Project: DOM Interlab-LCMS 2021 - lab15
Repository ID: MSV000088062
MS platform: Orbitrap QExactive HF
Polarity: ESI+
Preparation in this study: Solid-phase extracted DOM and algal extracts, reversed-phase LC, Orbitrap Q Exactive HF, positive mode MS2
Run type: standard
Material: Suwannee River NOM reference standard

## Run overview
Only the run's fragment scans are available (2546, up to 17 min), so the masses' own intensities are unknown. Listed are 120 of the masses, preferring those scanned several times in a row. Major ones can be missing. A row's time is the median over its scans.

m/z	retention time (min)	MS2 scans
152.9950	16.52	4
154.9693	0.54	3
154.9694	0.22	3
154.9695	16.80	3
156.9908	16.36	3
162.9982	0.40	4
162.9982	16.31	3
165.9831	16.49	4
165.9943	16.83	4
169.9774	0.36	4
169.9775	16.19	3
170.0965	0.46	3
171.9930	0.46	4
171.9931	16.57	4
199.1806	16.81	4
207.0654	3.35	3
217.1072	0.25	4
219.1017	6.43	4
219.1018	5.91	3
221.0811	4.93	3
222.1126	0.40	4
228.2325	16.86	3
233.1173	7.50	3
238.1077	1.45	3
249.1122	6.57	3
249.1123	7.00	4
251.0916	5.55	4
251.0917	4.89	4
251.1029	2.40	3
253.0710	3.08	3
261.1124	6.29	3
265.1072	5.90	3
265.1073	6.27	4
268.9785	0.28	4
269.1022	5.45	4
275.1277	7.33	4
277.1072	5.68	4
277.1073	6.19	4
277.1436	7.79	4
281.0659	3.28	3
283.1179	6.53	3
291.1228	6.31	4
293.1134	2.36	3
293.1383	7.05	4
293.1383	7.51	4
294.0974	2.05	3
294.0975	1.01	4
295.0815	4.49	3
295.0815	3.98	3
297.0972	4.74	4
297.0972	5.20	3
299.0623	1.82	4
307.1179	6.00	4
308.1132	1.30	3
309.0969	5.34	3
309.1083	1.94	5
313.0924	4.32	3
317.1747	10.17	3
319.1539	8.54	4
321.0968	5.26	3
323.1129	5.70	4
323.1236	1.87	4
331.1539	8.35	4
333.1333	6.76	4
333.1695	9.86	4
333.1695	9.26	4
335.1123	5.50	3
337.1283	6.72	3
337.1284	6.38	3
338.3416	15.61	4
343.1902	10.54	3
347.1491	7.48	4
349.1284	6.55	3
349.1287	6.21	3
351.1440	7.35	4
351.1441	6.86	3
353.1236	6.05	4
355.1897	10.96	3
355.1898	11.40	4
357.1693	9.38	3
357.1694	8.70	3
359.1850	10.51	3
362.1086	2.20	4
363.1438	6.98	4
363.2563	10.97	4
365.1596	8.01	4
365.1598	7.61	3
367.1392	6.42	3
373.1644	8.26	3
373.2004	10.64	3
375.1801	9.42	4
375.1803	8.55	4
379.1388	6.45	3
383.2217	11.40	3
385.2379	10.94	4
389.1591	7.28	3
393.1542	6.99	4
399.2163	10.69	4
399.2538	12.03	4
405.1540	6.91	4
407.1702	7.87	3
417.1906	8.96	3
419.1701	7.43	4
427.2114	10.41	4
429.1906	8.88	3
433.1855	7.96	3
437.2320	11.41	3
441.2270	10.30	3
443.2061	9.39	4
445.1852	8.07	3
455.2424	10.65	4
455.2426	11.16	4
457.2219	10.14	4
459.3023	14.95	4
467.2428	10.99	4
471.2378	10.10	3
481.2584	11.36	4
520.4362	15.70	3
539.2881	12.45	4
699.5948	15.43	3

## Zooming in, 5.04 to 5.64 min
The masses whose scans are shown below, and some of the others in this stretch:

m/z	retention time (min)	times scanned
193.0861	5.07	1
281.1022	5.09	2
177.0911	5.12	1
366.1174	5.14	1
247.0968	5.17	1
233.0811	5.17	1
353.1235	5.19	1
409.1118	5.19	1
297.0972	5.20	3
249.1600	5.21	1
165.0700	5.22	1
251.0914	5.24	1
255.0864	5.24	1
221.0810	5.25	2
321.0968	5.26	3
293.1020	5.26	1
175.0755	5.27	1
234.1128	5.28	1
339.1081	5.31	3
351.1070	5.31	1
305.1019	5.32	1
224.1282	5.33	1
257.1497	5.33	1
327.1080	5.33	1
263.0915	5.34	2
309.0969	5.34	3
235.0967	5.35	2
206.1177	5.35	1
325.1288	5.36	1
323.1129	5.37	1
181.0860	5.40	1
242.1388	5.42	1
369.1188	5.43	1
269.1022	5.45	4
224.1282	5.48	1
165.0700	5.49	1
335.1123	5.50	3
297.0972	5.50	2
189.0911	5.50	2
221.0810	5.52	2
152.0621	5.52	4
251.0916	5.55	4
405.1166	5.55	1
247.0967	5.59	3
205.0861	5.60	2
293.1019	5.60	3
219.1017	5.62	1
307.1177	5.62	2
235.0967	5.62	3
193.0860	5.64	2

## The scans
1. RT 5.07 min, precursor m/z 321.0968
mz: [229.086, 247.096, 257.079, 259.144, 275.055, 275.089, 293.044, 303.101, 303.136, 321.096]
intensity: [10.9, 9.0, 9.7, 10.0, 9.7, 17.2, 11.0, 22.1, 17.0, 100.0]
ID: Precursor loses C2H2O3 to 247.096. Formula: undetermined. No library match.

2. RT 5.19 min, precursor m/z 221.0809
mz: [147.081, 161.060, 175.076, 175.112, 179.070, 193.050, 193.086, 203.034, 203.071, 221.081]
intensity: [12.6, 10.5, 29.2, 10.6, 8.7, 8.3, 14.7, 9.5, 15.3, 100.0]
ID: The ion is C12H13O4+.
Peak formulas, by exact mass:
  221.081 = C12H13O4+ (precursor)
  203.071 = C12H11O3+ loss of H2O
  193.086 = C11H13O3+ loss of CO
  193.050 = C10H9O4+ loss of C2H4
  179.070 = C10H11O3+ loss of C2H2O
  175.076 = C11H11O2+ loss of CH2O2
  161.060 = C10H9O2+ loss of C2H4O2
  147.081 = C10H11O+ loss of C2H2O3

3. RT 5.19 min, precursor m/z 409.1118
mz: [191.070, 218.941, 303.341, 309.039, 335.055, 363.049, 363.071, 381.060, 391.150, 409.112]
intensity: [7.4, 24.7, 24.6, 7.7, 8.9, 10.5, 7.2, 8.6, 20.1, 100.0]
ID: Precursor loses C2H6O to 363.071. Formula: undetermined. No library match.

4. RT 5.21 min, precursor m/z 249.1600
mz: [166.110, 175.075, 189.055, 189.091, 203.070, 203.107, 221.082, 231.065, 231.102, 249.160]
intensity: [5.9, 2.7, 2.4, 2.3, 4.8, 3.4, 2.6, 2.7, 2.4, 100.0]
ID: Ion formula probably C14H21N2O2+. The call may need more than this one scan.

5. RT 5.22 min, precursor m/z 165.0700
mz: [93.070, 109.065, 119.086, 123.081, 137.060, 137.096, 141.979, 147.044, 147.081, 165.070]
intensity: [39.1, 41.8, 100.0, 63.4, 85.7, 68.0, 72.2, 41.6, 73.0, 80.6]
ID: Formula: undetermined. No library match.

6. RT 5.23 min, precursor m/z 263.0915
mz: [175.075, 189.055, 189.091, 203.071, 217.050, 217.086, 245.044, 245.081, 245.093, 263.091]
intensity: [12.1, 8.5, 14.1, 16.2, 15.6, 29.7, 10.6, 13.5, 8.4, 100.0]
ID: The ion is C14H15O5+.
Peak formulas, by exact mass:
  263.091 = C14H15O5+ (precursor)
  245.081 = C14H13O4+ loss of H2O
  217.086 = C13H13O3+ loss of CH2O2
  217.050 = C12H9O4+ loss of C2H6O
  203.071 = C12H11O3+ loss of C2H4O2
  189.091 = C12H13O2+ loss of C2H2O3
  189.055 = C11H9O3+ loss of C3H6O2
  175.075 = C11H11O2+ loss of C3H4O3

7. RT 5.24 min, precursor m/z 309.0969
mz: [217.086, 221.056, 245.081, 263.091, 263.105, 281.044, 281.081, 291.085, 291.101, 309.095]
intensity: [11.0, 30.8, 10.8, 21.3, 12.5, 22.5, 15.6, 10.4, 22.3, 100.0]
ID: Precursor loses CH2O2 to 263.091, CH2O2 + H2O to 245.081. Formula: undetermined. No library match.

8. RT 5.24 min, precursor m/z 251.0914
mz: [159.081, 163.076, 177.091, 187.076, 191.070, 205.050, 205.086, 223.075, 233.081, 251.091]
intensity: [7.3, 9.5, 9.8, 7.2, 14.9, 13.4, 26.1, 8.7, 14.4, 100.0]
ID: The ion is C13H15O5+.
Peak formulas, by exact mass:
  251.091 = C13H15O5+ (precursor)
  233.081 = C13H13O4+ loss of H2O
  205.086 = C12H13O3+ loss of CH2O2
  205.050 = C11H9O4+ loss of C2H6O
  191.070 = C11H11O3+ loss of C2H4O2
  187.076 = C12H11O2+ loss of CH2O2 + H2O
  177.091 = C11H13O2+ loss of C2H2O3
  163.076 = C10H11O2+ loss of C3H4O3
  159.081 = C11H11O+ loss of C2H4O4

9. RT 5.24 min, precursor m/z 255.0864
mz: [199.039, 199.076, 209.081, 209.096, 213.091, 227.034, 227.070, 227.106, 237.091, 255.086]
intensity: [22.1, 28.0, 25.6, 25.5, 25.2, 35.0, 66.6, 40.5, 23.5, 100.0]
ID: Precursor loses CH2O2 to 209.081. Formula: undetermined. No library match.

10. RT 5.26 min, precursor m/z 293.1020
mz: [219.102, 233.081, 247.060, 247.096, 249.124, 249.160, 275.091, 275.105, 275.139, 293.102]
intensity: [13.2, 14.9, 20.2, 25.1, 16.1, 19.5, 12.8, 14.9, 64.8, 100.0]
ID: The ion is C15H17O6+.

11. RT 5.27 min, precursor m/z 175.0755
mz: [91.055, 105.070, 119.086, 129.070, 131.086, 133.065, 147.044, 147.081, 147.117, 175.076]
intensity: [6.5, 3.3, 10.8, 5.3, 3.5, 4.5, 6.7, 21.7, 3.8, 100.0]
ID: The ion is C11H11O2+.
Peak formulas, by exact mass:
  175.076 = C11H11O2+ (precursor)
  147.081 = C10H11O+ loss of CO
  147.044 = C9H7O2+ loss of C2H4
  133.065 = C9H9O+ loss of C2H2O
  131.086 = C10H11+ loss of CO2
  129.070 = C10H9+ loss of CH2O2
  119.086 = C9H11+ loss of C2O2
  105.070 = C8H9+ loss of C3H2O2
  91.055 = C7H7+ loss of C4H4O2

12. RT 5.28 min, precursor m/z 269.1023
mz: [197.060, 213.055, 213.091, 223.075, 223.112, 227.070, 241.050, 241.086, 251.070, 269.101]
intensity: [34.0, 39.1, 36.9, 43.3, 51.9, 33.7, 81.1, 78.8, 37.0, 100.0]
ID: The ion is C13H17O6+. Another ion of the same compound would help confirm this.

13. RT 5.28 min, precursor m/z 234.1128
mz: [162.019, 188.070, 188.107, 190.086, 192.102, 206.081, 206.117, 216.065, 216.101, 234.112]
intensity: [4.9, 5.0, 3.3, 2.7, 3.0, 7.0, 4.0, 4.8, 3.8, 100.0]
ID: Ion formula probably C13H16NO3+.

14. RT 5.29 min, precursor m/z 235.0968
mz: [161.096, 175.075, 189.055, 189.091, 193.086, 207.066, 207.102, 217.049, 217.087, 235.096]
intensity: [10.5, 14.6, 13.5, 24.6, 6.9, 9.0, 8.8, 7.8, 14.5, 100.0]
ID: The ion is C13H15O4+.
Peak formulas, by exact mass:
  235.096 = C13H15O4+ (precursor)
  217.087 = C13H13O3+ loss of H2O
  207.102 = C12H15O3+ loss of CO
  207.066 = C11H11O4+ loss of C2H4
  193.086 = C11H13O3+ loss of C2H2O
  189.091 = C12H13O2+ loss of CH2O2
  189.055 = C11H9O3+ loss of C2H6O
  175.075 = C11H11O2+ loss of C2H4O2
  161.096 = C11H13O+ loss of C2H2O3

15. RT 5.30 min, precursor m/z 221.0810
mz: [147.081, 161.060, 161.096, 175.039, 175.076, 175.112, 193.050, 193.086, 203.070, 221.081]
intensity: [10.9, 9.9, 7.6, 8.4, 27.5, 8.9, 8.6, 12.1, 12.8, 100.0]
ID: The ion is C12H13O4+.
Peak formulas, by exact mass:
  221.081 = C12H13O4+ (precursor)
  203.070 = C12H11O3+ loss of H2O
  193.086 = C11H13O3+ loss of CO
  193.050 = C10H9O4+ loss of C2H4
  175.076 = C11H11O2+ loss of CH2O2
  175.039 = C10H7O3+ loss of C2H6O
  161.060 = C10H9O2+ loss of C2H4O2
  147.081 = C10H11O+ loss of C2H2O3

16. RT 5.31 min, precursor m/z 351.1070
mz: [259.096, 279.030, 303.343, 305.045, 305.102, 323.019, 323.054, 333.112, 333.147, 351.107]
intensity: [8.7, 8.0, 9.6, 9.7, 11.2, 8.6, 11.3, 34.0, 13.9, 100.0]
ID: Ion formula probably C17H19O8+.

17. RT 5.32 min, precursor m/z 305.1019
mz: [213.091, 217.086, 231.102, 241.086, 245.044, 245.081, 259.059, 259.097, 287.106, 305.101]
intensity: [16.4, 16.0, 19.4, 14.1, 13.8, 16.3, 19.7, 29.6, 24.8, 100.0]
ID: Precursor loses CH2O2 to 259.097, C2H4O2 to 245.081, CH2O2 + H2O to 241.086, C2H2O3 to 231.102. Formula: undetermined. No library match.

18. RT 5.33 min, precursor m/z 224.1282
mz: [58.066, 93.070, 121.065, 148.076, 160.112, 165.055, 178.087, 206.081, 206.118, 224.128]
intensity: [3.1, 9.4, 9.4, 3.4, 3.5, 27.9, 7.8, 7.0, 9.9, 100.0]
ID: The ion is C12H18NO3+.
Peak formulas, by exact mass:
  224.128 = C12H18NO3+ (precursor)
  206.118 = C12H16NO2+ loss of H2O
  178.087 = C10H12NO2+ loss of C2H6O
  165.055 = C9H9O3+ loss of C3H9N
  160.112 = C11H14N+ loss of CH2O2 + H2O
  148.076 = C9H10NO+ loss of C3H8O2
  121.065 = C8H9O+
  93.070 = C7H9+
  58.066 = C3H8N+

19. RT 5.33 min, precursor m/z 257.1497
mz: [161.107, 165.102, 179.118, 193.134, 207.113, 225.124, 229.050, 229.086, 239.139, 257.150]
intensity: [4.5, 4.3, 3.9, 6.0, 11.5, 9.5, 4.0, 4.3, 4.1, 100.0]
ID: Ion formula probably C12H21N2O4+.
Peak formulas, by exact mass:
  257.150 = C12H21N2O4+ (precursor)
  225.124 = C11H17N2O3+ loss of CH4O
  207.113 = C11H15N2O2+
  193.134 = C11H17N2O+ loss of CH2O2 + H2O
  179.118 = C10H15N2O+ loss of C2H6O3
  165.102 = C9H13N2O+ loss of C3H8O3
  161.107 = C10H13N2+

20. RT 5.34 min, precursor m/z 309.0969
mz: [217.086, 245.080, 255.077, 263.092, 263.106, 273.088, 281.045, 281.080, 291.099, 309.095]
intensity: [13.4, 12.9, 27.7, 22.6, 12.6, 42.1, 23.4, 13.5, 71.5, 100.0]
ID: Precursor loses CH2O2 to 263.092. Formula: undetermined. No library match.

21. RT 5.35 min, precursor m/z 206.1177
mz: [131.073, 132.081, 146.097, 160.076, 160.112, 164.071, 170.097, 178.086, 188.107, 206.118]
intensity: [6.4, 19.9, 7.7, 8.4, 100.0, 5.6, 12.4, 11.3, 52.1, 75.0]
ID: The ion is C12H16NO2+.
Peak formulas, by exact mass:
  206.118 = C12H16NO2+ (precursor)
  188.107 = C12H14NO+ loss of H2O
  178.086 = C10H12NO2+ loss of C2H4
  170.097 = C12H12N+ loss of 2 H2O
  164.071 = C9H10NO2+ loss of C3H6
  160.112 = C11H14N+ loss of CH2O2
  160.076 = C10H10NO+ loss of C2H6O
  146.097 = C10H12N+ loss of C2H4O2
  132.081 = C9H10N+ loss of C3H6O2

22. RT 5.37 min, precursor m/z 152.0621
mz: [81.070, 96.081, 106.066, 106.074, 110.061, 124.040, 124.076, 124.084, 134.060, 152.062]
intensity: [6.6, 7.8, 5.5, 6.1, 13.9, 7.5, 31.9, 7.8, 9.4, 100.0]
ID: Formula: undetermined. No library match.

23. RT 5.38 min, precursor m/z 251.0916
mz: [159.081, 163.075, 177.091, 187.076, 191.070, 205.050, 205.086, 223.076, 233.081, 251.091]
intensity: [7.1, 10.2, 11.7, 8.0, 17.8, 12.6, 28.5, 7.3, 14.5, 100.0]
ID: The ion is C13H15O5+.
Peak formulas, by exact mass:
  251.091 = C13H15O5+ (precursor)
  233.081 = C13H13O4+ loss of H2O
  205.086 = C12H13O3+ loss of CH2O2
  205.050 = C11H9O4+ loss of C2H6O
  191.070 = C11H11O3+ loss of C2H4O2
  187.076 = C12H11O2+ loss of CH2O2 + H2O
  177.091 = C11H13O2+ loss of C2H2O3
  163.075 = C10H11O2+ loss of C3H4O3
  159.081 = C11H11O+ loss of C2H4O4

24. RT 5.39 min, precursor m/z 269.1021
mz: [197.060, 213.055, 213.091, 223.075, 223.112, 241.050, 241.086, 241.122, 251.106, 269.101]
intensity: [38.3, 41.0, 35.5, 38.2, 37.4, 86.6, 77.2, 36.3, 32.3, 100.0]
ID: The ion is C13H17O6+. Another ion of the same compound would help confirm this.

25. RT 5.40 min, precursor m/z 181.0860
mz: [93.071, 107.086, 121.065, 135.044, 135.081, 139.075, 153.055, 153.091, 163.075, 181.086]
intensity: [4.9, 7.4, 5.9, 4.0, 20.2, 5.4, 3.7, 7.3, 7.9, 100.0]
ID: Ion C10H13O3+, likely [M+H]+ of C10H12O3; structure open.
Peak formulas, by exact mass:
  181.086 = C10H13O3+ (precursor)
  163.075 = C10H11O2+ loss of H2O
  153.091 = C9H13O2+ loss of CO
  153.055 = C8H9O3+ loss of C2H4
  139.075 = C8H11O2+ loss of C2H2O
  135.081 = C9H11O+ loss of CH2O2
  135.044 = C8H7O2+ loss of C2H6O
  121.065 = C8H9O+ loss of C2H4O2
  107.086 = C8H11+ loss of C2H2O3
  93.071 = C7H9+ loss of C3H4O3
Chance of each structure for C10H12O3 [M+H]+:
  COc1ccc(CCC(=O)O)cc1 (16%)
  none of these (84%)

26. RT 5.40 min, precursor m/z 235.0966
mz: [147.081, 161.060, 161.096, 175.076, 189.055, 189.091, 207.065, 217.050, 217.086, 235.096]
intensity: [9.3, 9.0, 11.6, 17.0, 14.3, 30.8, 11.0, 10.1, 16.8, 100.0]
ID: The ion is C13H15O4+.
Peak formulas, by exact mass:
  235.096 = C13H15O4+ (precursor)
  217.086 = C13H13O3+ loss of H2O
  207.065 = C11H11O4+ loss of C2H4
  189.091 = C12H13O2+ loss of CH2O2
  189.055 = C11H9O3+ loss of C2H6O
  175.076 = C11H11O2+ loss of C2H4O2
  161.096 = C11H13O+ loss of C2H2O3
  161.060 = C10H9O2+ loss of C3H6O2
  147.081 = C10H11O+ loss of C3H4O3

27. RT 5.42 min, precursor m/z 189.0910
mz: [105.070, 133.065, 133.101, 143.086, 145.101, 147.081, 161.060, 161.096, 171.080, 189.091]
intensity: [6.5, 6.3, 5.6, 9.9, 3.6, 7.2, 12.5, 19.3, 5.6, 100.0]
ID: The ion is C12H13O2+.
Peak formulas, by exact mass:
  189.091 = C12H13O2+ (precursor)
  171.080 = C12H11O+ loss of H2O
  161.096 = C11H13O+ loss of CO
  161.060 = C10H9O2+ loss of C2H4
  147.081 = C10H11O+ loss of C2H2O
  145.101 = C11H13+ loss of CO2
  143.086 = C11H11+ loss of CH2O2
  133.101 = C10H13+ loss of C2O2
  133.065 = C9H9O+ loss of C3H4O
  105.070 = C8H9+ loss of C4H4O2

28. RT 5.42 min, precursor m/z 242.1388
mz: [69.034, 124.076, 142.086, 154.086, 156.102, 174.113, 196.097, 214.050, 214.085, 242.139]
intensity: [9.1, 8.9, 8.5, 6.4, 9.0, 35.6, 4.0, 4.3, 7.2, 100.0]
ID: The ion is C12H20NO4+.
Peak formulas, by exact mass:
  242.139 = C12H20NO4+ (precursor)
  196.097 = C10H14NO3+ loss of C2H6O
  174.113 = C8H16NO3+ loss of C4H4O
  156.102 = C8H14NO2+ loss of C4H6O2
  154.086 = C8H12NO2+ loss of C4H8O2
  142.086 = C7H12NO2+
  124.076 = C7H10NO+
  69.034 = C4H5O+

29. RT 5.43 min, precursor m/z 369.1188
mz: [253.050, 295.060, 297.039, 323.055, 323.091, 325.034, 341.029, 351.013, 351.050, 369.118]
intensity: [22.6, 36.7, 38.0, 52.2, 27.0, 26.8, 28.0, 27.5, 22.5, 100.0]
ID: Ranked ion formulas (unconfirmed): C18H17N4O5+ 0.09. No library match.

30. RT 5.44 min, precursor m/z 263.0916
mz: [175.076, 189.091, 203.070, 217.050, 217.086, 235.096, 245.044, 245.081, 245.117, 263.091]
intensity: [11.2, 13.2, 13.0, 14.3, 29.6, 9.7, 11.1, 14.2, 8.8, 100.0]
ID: Precursor loses CH2O2 to 217.086, C2H6O to 217.050, C2H4O2 to 203.070, C2H2O3 to 189.091. Formula: undetermined. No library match.

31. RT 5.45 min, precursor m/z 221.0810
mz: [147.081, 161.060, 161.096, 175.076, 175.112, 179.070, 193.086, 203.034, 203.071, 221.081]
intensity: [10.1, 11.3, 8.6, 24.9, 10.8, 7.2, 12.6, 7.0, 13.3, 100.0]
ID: The ion is C12H13O4+.
Peak formulas, by exact mass:
  221.081 = C12H13O4+ (precursor)
  203.071 = C12H11O3+ loss of H2O
  193.086 = C11H13O3+ loss of CO
  179.070 = C10H11O3+ loss of C2H2O
  175.076 = C11H11O2+ loss of CH2O2
  161.060 = C10H9O2+ loss of C2H4O2
  147.081 = C10H11O+ loss of C2H2O3

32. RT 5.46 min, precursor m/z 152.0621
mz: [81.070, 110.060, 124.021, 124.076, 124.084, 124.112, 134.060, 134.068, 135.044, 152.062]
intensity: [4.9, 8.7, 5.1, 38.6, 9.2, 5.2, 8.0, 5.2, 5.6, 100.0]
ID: Formula: undetermined. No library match.

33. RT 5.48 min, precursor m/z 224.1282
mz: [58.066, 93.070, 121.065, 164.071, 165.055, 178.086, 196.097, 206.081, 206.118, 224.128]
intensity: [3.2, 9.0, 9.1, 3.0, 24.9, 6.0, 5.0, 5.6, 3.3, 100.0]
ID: The ion is C12H18NO3+.
Peak formulas, by exact mass:
  224.128 = C12H18NO3+ (precursor)
  206.118 = C12H16NO2+ loss of H2O
  196.097 = C10H14NO3+ loss of C2H4
  178.086 = C10H12NO2+ loss of C2H6O
  165.055 = C9H9O3+ loss of C3H9N
  164.071 = C9H10NO2+ loss of C3H8O
  121.065 = C8H9O+
  93.070 = C7H9+
  58.066 = C3H8N+

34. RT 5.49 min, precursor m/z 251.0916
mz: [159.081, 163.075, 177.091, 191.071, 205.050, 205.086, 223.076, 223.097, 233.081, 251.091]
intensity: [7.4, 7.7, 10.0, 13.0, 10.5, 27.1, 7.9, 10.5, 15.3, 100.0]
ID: The ion is C13H15O5+.
Peak formulas, by exact mass:
  251.091 = C13H15O5+ (precursor)
  233.081 = C13H13O4+ loss of H2O
  223.097 = C12H15O4+ loss of CO
  205.086 = C12H13O3+ loss of CH2O2
  205.050 = C11H9O4+ loss of C2H6O
  191.071 = C11H11O3+ loss of C2H4O2
  177.091 = C11H13O2+ loss of C2H2O3
  163.075 = C10H11O2+ loss of C3H4O3
  159.081 = C11H11O+ loss of C2H4O4

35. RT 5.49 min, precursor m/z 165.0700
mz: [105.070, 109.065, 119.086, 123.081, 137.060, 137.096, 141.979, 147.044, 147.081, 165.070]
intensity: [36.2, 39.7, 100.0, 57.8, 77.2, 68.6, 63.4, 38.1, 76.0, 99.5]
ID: Formula: undetermined. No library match.

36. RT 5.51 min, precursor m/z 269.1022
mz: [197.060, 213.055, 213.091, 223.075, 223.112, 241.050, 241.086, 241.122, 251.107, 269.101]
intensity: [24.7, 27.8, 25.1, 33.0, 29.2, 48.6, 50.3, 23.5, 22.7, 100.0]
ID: The ion is C13H17O6+. Another ion of the same compound would help confirm this.

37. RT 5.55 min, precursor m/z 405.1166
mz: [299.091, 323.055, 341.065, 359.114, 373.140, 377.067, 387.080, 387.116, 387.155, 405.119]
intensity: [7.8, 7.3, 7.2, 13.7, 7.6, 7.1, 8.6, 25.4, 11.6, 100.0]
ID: Precursor loses CH2O2 to 359.114. Formula: undetermined. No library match.

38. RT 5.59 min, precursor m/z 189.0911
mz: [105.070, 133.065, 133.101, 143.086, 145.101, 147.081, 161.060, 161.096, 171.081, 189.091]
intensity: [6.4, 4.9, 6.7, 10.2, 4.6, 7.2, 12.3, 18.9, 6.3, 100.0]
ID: The ion is C12H13O2+.
Peak formulas, by exact mass:
  189.091 = C12H13O2+ (precursor)
  171.081 = C12H11O+ loss of H2O
  161.096 = C11H13O+ loss of CO
  161.060 = C10H9O2+ loss of C2H4
  147.081 = C10H11O+ loss of C2H2O
  145.101 = C11H13+ loss of CO2
  143.086 = C11H11+ loss of CH2O2
  133.101 = C10H13+ loss of C2O2
  133.065 = C9H9O+ loss of C3H4O
  105.070 = C8H9+ loss of C4H4O2

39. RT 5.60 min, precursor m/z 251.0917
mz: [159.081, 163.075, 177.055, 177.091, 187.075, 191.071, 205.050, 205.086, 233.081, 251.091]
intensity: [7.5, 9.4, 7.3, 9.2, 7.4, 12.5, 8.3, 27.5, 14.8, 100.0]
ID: The ion is C13H15O5+.
Peak formulas, by exact mass:
  251.091 = C13H15O5+ (precursor)
  233.081 = C13H13O4+ loss of H2O
  205.086 = C12H13O3+ loss of CH2O2
  205.050 = C11H9O4+ loss of C2H6O
  191.071 = C11H11O3+ loss of C2H4O2
  187.075 = C12H11O2+ loss of CH2O2 + H2O
  177.091 = C11H13O2+ loss of C2H2O3
  177.055 = C10H9O3+ loss of C3H6O2
  163.075 = C10H11O2+ loss of C3H4O3
  159.081 = C11H11O+ loss of C2H4O4

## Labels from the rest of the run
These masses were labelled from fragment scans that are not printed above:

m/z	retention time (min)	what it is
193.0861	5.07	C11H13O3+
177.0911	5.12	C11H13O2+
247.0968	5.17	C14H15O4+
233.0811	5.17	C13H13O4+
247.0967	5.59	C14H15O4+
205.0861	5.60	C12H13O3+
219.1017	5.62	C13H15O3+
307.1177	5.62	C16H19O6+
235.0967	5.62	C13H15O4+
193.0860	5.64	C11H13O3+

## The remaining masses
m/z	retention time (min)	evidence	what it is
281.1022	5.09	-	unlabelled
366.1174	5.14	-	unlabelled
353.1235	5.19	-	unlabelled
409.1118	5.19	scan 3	unlabelled
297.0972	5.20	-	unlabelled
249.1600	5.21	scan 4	tentatively C14H21N2O2+
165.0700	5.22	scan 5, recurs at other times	unlabelled (perhaps background, or a peak's tail)
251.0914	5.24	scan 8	C13H15O5+
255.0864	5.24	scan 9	unlabelled
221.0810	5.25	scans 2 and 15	C12H13O4+
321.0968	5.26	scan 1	unlabelled
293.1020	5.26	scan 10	probably C15H17O6+
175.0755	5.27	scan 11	C11H11O2+
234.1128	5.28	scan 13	tentatively C13H16NO3+
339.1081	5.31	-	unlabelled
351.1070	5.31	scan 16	tentatively C17H19O8+
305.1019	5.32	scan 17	unlabelled
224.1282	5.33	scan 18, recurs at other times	C12H18NO3+ (perhaps background, or a peak's tail)
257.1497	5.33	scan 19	tentatively C12H21N2O4+
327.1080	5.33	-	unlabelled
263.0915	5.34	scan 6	C14H15O5+
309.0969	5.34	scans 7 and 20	unlabelled
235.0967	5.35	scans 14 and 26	C13H15O4+
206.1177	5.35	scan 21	C12H16NO2+
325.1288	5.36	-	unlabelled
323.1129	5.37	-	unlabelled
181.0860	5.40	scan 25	probably C10H12O3 [M+H]+
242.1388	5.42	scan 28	C12H20NO4+
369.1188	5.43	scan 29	unlabelled
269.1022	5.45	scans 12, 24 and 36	probably C13H17O6+
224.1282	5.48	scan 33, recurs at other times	C12H18NO3+ (perhaps background, or a peak's tail)
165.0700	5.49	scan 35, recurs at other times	unlabelled (perhaps background, or a peak's tail)
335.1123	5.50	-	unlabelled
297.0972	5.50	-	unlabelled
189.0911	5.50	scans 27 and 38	C12H13O2+
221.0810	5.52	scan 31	C12H13O4+
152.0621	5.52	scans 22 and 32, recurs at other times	unlabelled (perhaps background, or a peak's tail)
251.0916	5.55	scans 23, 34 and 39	C13H15O5+
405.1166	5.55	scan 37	unlabelled
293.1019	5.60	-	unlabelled